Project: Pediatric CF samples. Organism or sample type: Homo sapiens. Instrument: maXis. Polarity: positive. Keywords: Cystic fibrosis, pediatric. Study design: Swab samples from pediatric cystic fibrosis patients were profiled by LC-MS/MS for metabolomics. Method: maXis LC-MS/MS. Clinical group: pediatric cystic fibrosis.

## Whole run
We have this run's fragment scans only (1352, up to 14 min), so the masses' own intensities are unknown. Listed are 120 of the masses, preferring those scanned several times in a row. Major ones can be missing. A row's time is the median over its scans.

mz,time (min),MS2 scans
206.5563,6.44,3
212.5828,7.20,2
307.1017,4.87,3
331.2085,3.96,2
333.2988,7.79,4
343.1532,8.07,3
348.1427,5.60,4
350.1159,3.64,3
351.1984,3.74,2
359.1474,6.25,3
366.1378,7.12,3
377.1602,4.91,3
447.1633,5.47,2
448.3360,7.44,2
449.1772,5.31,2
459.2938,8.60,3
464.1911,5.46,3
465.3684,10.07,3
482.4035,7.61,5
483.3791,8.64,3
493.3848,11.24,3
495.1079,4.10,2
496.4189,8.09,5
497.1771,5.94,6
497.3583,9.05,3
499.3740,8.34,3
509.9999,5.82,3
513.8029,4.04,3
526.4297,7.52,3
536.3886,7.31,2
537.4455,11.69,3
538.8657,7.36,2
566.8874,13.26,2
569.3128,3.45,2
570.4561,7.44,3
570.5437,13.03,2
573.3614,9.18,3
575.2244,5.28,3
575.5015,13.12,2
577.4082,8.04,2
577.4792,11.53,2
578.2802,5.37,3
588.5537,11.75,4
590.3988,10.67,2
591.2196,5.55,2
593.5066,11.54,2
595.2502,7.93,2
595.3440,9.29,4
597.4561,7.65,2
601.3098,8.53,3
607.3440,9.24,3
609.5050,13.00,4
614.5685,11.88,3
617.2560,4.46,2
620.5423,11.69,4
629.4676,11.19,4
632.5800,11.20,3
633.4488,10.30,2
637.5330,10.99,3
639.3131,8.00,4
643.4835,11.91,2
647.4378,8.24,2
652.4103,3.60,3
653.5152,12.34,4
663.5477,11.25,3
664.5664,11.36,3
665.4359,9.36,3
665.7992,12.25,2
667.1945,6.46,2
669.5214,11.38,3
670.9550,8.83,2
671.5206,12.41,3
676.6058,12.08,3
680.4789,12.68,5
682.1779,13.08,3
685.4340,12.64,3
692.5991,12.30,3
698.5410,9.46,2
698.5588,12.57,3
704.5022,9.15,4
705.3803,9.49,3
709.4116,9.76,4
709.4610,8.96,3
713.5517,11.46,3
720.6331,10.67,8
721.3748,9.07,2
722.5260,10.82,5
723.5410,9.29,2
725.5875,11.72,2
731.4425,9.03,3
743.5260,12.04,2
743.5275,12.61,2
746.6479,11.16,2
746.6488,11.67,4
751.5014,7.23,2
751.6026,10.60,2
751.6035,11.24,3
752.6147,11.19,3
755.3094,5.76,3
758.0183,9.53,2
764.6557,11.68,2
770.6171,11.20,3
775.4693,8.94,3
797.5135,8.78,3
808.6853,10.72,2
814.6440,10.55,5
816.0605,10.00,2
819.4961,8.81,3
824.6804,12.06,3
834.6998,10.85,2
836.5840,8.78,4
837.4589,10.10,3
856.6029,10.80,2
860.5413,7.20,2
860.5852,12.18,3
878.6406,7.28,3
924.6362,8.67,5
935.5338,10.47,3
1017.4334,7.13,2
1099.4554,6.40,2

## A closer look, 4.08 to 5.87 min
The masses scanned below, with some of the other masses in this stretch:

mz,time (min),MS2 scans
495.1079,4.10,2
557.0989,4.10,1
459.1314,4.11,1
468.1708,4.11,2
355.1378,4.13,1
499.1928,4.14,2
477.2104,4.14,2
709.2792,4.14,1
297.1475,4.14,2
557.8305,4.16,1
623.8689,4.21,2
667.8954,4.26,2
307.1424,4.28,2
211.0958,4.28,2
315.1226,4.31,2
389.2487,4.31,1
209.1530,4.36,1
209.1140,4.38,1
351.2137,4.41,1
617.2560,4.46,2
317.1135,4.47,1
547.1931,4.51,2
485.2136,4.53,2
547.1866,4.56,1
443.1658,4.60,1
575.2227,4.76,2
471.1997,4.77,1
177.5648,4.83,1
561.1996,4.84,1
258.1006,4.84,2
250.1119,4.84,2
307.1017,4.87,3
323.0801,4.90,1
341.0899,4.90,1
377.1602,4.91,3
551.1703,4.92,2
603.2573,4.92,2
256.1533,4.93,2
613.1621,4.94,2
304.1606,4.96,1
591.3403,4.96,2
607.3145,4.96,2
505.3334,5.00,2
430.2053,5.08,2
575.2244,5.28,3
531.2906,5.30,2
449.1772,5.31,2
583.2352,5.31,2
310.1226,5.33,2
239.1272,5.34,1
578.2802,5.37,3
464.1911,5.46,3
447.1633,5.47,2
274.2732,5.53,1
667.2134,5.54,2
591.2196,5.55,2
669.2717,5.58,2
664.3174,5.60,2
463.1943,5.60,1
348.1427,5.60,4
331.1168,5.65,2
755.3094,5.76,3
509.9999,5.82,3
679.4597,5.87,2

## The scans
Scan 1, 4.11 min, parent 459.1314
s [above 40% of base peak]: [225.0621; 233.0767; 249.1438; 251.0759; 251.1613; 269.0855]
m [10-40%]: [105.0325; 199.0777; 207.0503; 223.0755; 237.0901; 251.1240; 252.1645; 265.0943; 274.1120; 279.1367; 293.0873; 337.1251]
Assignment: Formula candidates: C21H23N4O6S+ 0.25.

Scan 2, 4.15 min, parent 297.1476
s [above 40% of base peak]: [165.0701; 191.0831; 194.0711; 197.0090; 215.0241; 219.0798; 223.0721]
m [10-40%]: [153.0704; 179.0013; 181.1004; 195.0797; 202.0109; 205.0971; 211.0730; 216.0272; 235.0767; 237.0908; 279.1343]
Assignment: Best ion formula, uncertain: C19H21O3+. Some main peaks are unassigned, so the spectrum may be mixed.

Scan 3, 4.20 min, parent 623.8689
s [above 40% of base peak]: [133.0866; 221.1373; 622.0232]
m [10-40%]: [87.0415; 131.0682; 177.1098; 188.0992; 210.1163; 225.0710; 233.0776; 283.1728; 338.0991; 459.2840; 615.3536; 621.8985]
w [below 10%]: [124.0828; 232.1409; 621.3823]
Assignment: Unassigned.

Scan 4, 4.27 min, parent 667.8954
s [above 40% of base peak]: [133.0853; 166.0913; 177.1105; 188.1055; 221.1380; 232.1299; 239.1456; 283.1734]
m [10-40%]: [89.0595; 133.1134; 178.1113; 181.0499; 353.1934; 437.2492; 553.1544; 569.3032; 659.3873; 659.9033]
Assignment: By mass alone: 89.0595 C4H9O2+. Commonly read as 89.0595 (polyethylene glycol unit), though other structures fit.

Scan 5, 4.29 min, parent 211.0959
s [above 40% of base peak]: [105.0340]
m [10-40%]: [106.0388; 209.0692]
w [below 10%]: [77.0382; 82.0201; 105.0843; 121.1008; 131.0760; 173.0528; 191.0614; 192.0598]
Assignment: Ion C11H15O4+, likely [M+H]+ of C11H14O4; structure open. This scan alone may not settle the call.
Structure candidates for C11H14O4 [M+H]+, most likely first:
- 31% 2-(2-Hydroxyethoxy)ethyl benzoate, O=C(OCCOCCO)c1ccccc1
- 4% dimethyl non-2-en-4-ynedioate, COC(=O)C=CC#CCCCC(=O)OC
- 3% 2,2-dimethoxyethyl benzoate, COC(COC(=O)c1ccccc1)OC
- 62% something else
Peak formulas, by exact mass:
- 77.0382: C6H5+
- 105.0340: C7H5O+
- 121.1008: C9H13+ (loss of C2H2O4)

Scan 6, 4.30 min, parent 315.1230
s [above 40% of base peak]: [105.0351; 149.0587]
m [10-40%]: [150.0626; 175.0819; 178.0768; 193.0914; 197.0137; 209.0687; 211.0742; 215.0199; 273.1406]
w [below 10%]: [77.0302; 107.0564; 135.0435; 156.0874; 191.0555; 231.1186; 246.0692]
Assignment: Tentatively Diethylene glycol dibenzoate, O=C(OCCOCCOC(=O)c1ccccc1)c1ccccc1 (C18H18O5, [M+H]+). Some main peaks are unassigned, so the spectrum may be mixed.

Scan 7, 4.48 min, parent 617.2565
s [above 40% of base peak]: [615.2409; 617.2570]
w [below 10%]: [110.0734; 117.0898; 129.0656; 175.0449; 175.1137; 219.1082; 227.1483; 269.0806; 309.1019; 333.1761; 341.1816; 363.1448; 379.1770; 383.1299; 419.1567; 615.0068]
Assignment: Best ion formula, uncertain: C30H42NaO12+. This scan alone may not settle the call.

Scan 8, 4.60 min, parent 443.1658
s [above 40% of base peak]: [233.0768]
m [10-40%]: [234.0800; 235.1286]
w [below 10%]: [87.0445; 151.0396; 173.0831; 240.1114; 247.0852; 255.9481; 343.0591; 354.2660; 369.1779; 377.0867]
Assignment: Composition C22H28NaO8+; not identified further.
Peak formulas, by exact mass:
- 87.0445: C4H7O2+
- 233.0768: C11H14NaO4+
- 235.1286: C12H20NaO3+

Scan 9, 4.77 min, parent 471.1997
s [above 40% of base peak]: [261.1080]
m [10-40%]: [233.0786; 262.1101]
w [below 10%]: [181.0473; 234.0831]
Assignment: Ion C24H32NaO8+, likely [M+Na]+ of C24H32O8; structure open.
Peak formulas, by exact mass:
- 181.0473: C7H10NaO4+
- 233.0786: C11H14NaO4+
- 261.1080: C13H18NaO4+

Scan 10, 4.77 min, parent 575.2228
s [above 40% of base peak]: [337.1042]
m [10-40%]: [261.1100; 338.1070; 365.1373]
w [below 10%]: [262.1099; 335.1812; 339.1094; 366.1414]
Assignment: Best ion formula, uncertain: C31H36NaO9+.
Peak formulas, by exact mass:
- 261.1100: C13H18NaO4+
- 335.1812: C17H28NaO5+
- 337.1042: C18H18NaO5+
- 365.1373: C22H21O5+

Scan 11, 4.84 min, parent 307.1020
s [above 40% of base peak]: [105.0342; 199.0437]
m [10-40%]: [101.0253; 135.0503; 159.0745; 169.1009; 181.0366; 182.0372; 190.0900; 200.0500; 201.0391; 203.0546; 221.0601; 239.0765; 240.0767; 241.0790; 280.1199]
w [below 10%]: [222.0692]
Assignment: No confident match or formula.

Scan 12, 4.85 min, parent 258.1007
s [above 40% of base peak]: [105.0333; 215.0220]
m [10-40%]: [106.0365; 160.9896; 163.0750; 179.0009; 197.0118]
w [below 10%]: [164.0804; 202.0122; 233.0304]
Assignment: Probably not a sample metabolite as such: calcium adduct ion, CaC10H20NO4+.

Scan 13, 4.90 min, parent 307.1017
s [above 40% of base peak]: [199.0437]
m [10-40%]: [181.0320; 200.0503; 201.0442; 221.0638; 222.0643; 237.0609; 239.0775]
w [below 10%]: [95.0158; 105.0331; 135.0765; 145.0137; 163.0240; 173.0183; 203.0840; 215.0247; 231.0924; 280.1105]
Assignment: Best ion formula, uncertain: C12H19O9+.
Peak formulas, by exact mass:
- 105.0331: C7H5O+
- 163.0240: C5H7O6+
- 199.0437: C5H11O8+
- 221.0638: C8H13O7+ (loss of C4H6O2)
- 237.0609: C8H13O8+ (loss of C4H6O)

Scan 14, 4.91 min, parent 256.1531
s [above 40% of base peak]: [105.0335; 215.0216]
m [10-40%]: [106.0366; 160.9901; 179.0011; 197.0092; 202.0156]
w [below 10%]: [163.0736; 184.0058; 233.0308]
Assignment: Ion C13H22NO4+, likely [M+NH4]+ of C13H18O4; structure open. Some main peaks are unassigned, so the spectrum may be mixed.

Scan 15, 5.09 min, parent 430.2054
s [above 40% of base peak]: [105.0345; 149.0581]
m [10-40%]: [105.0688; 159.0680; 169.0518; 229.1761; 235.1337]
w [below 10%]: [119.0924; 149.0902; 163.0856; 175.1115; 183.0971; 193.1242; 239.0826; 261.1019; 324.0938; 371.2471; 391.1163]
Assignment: Best ion formula, uncertain: C20H32NO9+. This ion alone may not settle the call.

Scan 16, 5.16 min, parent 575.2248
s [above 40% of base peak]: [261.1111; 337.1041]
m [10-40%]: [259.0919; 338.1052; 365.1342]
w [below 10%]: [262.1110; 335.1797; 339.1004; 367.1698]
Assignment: Best ion formula, uncertain: C31H36NaO9+.
Peak formulas, by exact mass:
- 261.1111: C15H17O4+
- 335.1797: C26H23+
- 337.1041: C18H18NaO5+
- 365.1342: C20H22NaO5+

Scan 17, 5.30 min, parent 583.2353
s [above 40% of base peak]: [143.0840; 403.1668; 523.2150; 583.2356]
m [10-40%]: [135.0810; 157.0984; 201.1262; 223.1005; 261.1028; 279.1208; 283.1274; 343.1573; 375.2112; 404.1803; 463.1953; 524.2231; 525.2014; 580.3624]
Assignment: Best ion formula, uncertain: C26H40NaO13+. This scan alone may not settle the call.
Peak formulas, by exact mass:
- 135.0810: C9H11O+
- 201.1262: C14H17O+
- 343.1573: C13H27O10+
- 375.2112: C20H32NaO5+
- 404.1803: C20H29NaO7+•
- 463.1953: C24H31O9+
- 583.2356: C26H40NaO13+ precursor

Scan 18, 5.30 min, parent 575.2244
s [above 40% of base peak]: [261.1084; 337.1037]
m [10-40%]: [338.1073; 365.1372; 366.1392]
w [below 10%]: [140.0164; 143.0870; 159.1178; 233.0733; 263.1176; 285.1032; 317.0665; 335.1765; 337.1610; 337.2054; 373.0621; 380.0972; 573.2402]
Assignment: Ion C31H36NaO9+, likely [M+Na]+ of C31H36O9; structure open. This scan alone may not settle the call.
Peak formulas, by exact mass:
- 261.1084: C13H18NaO4+
- 337.1037: C18H18NaO5+
- 337.1610: C16H26NaO6+
- 365.1372: C22H21O5+

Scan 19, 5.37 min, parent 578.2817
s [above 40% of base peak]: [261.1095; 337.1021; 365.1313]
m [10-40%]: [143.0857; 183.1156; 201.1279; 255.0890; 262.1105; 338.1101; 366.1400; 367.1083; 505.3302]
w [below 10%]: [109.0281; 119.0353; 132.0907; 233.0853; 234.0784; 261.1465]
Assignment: By mass alone: 143.0857 C11H11+, 109.0281 C6H5O2+.

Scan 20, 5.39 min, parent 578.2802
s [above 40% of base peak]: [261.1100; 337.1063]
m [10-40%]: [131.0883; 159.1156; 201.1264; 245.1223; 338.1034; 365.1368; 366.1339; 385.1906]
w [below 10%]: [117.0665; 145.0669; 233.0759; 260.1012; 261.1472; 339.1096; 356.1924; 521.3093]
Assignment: Best ion formula, uncertain: C26H44NO13+. This ion alone may not settle the call.

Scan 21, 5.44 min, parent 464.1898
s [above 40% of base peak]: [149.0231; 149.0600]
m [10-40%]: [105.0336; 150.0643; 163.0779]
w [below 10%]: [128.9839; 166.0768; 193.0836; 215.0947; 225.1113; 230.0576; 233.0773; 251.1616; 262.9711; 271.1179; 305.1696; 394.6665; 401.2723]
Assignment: Best ion formula, uncertain: C23H30NO9+.
Peak formulas, by exact mass:
- 105.0336: C7H5O+
- 149.0231: C8H5O3+
- 149.0600: C9H9O2+
- 225.1113: C12H17O4+
- 271.1179: C13H19O6+

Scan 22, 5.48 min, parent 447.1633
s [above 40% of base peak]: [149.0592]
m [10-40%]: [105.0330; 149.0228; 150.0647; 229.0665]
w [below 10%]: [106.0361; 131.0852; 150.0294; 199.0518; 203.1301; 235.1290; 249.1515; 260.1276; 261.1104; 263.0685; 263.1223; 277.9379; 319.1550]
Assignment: Best ion formula, uncertain: C23H27O9+. This ion alone may not settle the call.
Peak formulas, by exact mass:
- 105.0330: C7H5O+
- 131.0852: C10H11+
- 149.0228: C8H5O3+
- 149.0592: C9H9O2+
- 261.1104: C15H17O4+

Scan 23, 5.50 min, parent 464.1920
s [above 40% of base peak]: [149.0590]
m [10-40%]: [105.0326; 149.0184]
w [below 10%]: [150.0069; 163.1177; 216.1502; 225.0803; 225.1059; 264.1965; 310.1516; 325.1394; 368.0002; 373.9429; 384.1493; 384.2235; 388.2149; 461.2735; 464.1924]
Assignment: Ion C23H30NO9+, likely [M+NH4]+ of C23H26O9; structure open. Class: Benzene and substituted derivatives. This scan alone may not settle the call.
Structure candidates for C23H26O9 [M+NH4]+, most likely first:
- 7% O=C(OCCOCCOC(=O)c1ccccc1C(=O)OCCOCCO)c1ccccc1 (in silico)
- 6% O=C(OCCOCCOCCOCCOC(=O)c1ccccc1C(=O)O)c1ccccc1 (in silico)
- 87% something else
Peak formulas, by exact mass:
- 105.0326: C7H5O+
- 149.0590: C9H9O2+
- 464.1924: C23H30NO9+ precursor

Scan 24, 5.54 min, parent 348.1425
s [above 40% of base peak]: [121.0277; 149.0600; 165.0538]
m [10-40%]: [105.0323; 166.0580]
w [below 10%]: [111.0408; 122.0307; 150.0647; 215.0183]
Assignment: Ion C18H22NO6+, likely [M+NH4]+ of C18H18O6; structure open. Class: Benzene and substituted derivatives.
Structure candidates for C18H18O6 [M+NH4]+, most likely first:
- 12% O=C(OCCOCCOC(=O)c1ccc(O)cc1)c1ccccc1 (in silico)
- 4% O=C(OCCOCCOC(=O)c1ccccc1O)c1ccccc1 (in silico)
- 4% O=C(OCCOCCOC(=O)c1cccc(O)c1)c1ccccc1 (in silico)
- 80% something else
Peak formulas, by exact mass:
- 105.0323: C7H5O+
- 121.0277: C7H5O2+
- 149.0600: C9H9O2+
- 165.0538: C9H9O3+

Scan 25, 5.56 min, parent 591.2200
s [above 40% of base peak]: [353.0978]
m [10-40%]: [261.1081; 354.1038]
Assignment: Ion C31H36NaO10+, likely [M+Na]+ of C31H36O10; structure open.
Peak formulas, by exact mass:
- 261.1081: C13H18NaO4+
- 353.0978: C18H18NaO6+

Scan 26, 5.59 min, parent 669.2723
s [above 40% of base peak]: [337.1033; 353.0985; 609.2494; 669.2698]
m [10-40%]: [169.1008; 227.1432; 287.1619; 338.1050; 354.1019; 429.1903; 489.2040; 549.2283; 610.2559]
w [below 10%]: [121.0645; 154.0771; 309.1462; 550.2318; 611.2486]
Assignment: Best ion formula, uncertain: C30H46NaO15+.
Peak formulas, by exact mass:
- 121.0645: C8H9O+
- 169.1008: C13H13+
- 227.1432: C16H19O+
- 549.2283: C26H38NaO11+
- 609.2494: C28H42NaO13+ (loss of C2H4O2)
- 610.2559: C28H43NaO13+•
- 669.2698: C30H46NaO15+ precursor

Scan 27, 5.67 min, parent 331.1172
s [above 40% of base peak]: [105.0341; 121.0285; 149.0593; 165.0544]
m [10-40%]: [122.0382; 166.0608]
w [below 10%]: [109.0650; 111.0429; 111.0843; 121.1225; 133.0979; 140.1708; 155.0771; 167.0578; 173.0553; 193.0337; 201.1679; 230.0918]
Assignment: Comes out with scan 24, and together they fit one molecule, C18H18O6, as [M+NH4]+ there and [M+H]+ here. The ion is then C18H19O6+.
Structure candidates for C18H18O6 [M+H]+, most likely first:
- 15% O=C(OCCOCCOC(=O)c1ccc(O)cc1)c1ccccc1 (in silico)
- 6% O=C(OCCOCCOC(=O)c1ccccc1O)c1ccccc1 (in silico)
- 79% something else
Peak formulas, by exact mass:
- 105.0341: C7H5O+
- 109.0650: C7H9O+
- 111.0429: C6H7O2+
- 121.0285: C7H5O2+
- 149.0593: C9H9O2+
- 165.0544: C9H9O3+

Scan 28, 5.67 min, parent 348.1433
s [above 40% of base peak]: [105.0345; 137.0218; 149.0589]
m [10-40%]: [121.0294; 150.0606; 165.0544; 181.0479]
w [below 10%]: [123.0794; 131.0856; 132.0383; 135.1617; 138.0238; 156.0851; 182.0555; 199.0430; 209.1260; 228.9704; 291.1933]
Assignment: Best ion formula, uncertain: C18H22NO6+.

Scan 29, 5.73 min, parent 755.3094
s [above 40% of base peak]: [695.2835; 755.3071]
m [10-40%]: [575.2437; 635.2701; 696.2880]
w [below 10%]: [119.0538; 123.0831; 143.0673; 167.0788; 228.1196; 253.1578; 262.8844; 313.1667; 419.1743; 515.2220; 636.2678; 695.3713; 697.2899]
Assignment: Best ion formula, uncertain: C34H52NaO17+. This scan alone may not settle the call.
Peak formulas, by exact mass:
- 143.0673: C5H12NaO3+
- 253.1578: C18H21O+
- 419.1743: C15H31O13+
- 515.2220: C26H36NaO9+
- 575.2437: C28H40NaO11+
- 635.2701: C32H43O13+
- 695.2835: C32H48NaO15+ (loss of C2H4O2)
- 755.3071: C34H52NaO17+ precursor

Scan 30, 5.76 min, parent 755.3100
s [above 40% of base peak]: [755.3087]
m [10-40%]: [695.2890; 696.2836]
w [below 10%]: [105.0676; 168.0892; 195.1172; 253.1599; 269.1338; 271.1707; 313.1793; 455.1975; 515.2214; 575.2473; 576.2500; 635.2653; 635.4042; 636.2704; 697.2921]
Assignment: Best ion formula, uncertain: C34H52NaO17+.
Peak formulas, by exact mass:
- 195.1172: C15H15+
- 269.1338: C12H22NaO5+
- 313.1793: C20H25O3+
- 515.2214: C26H36NaO9+
- 575.2473: C28H40NaO11+
- 636.2704: C30H45NaO13+•
- 755.3087: C34H52NaO17+ precursor

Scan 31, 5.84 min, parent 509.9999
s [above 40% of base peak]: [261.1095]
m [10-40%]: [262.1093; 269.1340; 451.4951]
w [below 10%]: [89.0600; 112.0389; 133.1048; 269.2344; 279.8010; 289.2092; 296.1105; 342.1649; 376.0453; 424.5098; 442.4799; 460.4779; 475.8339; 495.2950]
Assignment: By mass alone: 112.0389 C5H6NO2+, 89.0600 C4H9O2+.

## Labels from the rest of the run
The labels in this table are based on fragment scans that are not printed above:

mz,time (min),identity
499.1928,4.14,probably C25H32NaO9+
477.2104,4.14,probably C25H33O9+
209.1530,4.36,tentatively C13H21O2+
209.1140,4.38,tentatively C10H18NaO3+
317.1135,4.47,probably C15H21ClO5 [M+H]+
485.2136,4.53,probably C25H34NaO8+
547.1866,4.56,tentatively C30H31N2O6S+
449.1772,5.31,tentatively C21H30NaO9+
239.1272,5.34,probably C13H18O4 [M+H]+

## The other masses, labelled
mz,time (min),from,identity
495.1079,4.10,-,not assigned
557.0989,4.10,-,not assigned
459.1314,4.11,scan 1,not assigned
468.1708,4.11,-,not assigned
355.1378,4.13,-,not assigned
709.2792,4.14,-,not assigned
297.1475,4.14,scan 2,tentatively C19H21O3+ (the spectrum may be mixed)
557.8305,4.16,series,"likely a PEG-type polymer or detergent, one of a series 44.026 Da apart in neutral mass"
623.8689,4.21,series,"likely a PEG-type polymer or detergent, one of a series 44.026 Da apart in neutral mass"
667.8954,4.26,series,"likely a PEG-type polymer or detergent, one of a series 44.026 Da apart in neutral mass"
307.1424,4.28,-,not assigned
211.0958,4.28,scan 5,probably C11H14O4 [M+H]+
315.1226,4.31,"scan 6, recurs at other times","tentatively Diethylene glycol dibenzoate, C18H18O5 [M+H]+ (the spectrum may be mixed), usually a lab contaminant (perhaps background, or a peak's tail)"
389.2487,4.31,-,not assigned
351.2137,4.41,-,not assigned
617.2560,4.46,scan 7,tentatively C30H42NaO12+
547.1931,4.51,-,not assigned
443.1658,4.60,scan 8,C22H28NaO8+
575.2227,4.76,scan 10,tentatively C31H36NaO9+
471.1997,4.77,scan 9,probably C24H32O8 [M+Na]+
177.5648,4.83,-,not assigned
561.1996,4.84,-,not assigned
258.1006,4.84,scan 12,probably a calcium adduct ion
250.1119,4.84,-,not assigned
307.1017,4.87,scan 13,tentatively C12H19O9+
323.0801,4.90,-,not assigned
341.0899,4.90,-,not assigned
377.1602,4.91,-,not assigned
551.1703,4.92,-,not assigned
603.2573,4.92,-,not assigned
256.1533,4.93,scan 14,probably C13H18O4 [M+NH4]+ (the spectrum may be mixed)
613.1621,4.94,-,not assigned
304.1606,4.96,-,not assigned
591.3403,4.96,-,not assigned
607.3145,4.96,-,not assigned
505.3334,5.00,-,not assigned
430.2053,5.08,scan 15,tentatively C20H32NO9+
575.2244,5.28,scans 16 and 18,probably C31H36O9 [M+Na]+
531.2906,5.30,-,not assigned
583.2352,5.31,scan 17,tentatively C26H40NaO13+
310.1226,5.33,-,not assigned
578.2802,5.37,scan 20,tentatively C26H44NO13+
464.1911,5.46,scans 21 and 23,probably C23H26O9 [M+NH4]+
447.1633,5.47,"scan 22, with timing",probably [M+H]+ of the molecule that gives 464.1911 (C23H26O9)
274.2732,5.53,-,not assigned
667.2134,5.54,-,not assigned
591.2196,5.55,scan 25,probably C31H36O10 [M+Na]+
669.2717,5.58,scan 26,tentatively C30H46NaO15+
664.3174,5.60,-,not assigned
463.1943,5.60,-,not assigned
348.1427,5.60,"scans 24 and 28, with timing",probably [M+NH4]+ of the molecule that gives 331.1168 (C18H18O6)
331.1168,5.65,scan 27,probably C18H18O6 [M+H]+
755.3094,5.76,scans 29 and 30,tentatively C34H52NaO17+
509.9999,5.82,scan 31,not assigned
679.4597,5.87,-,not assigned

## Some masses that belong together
- At 5.46 min, 2 masses probably come from one molecule, C23H26O9: 464.1911 [M+NH4]+ and 447.1633 [M+H]+.
- At 5.65 min, 2 masses probably come from one molecule, C18H18O6: 331.1168 [M+H]+ and 348.1427 [M+NH4]+.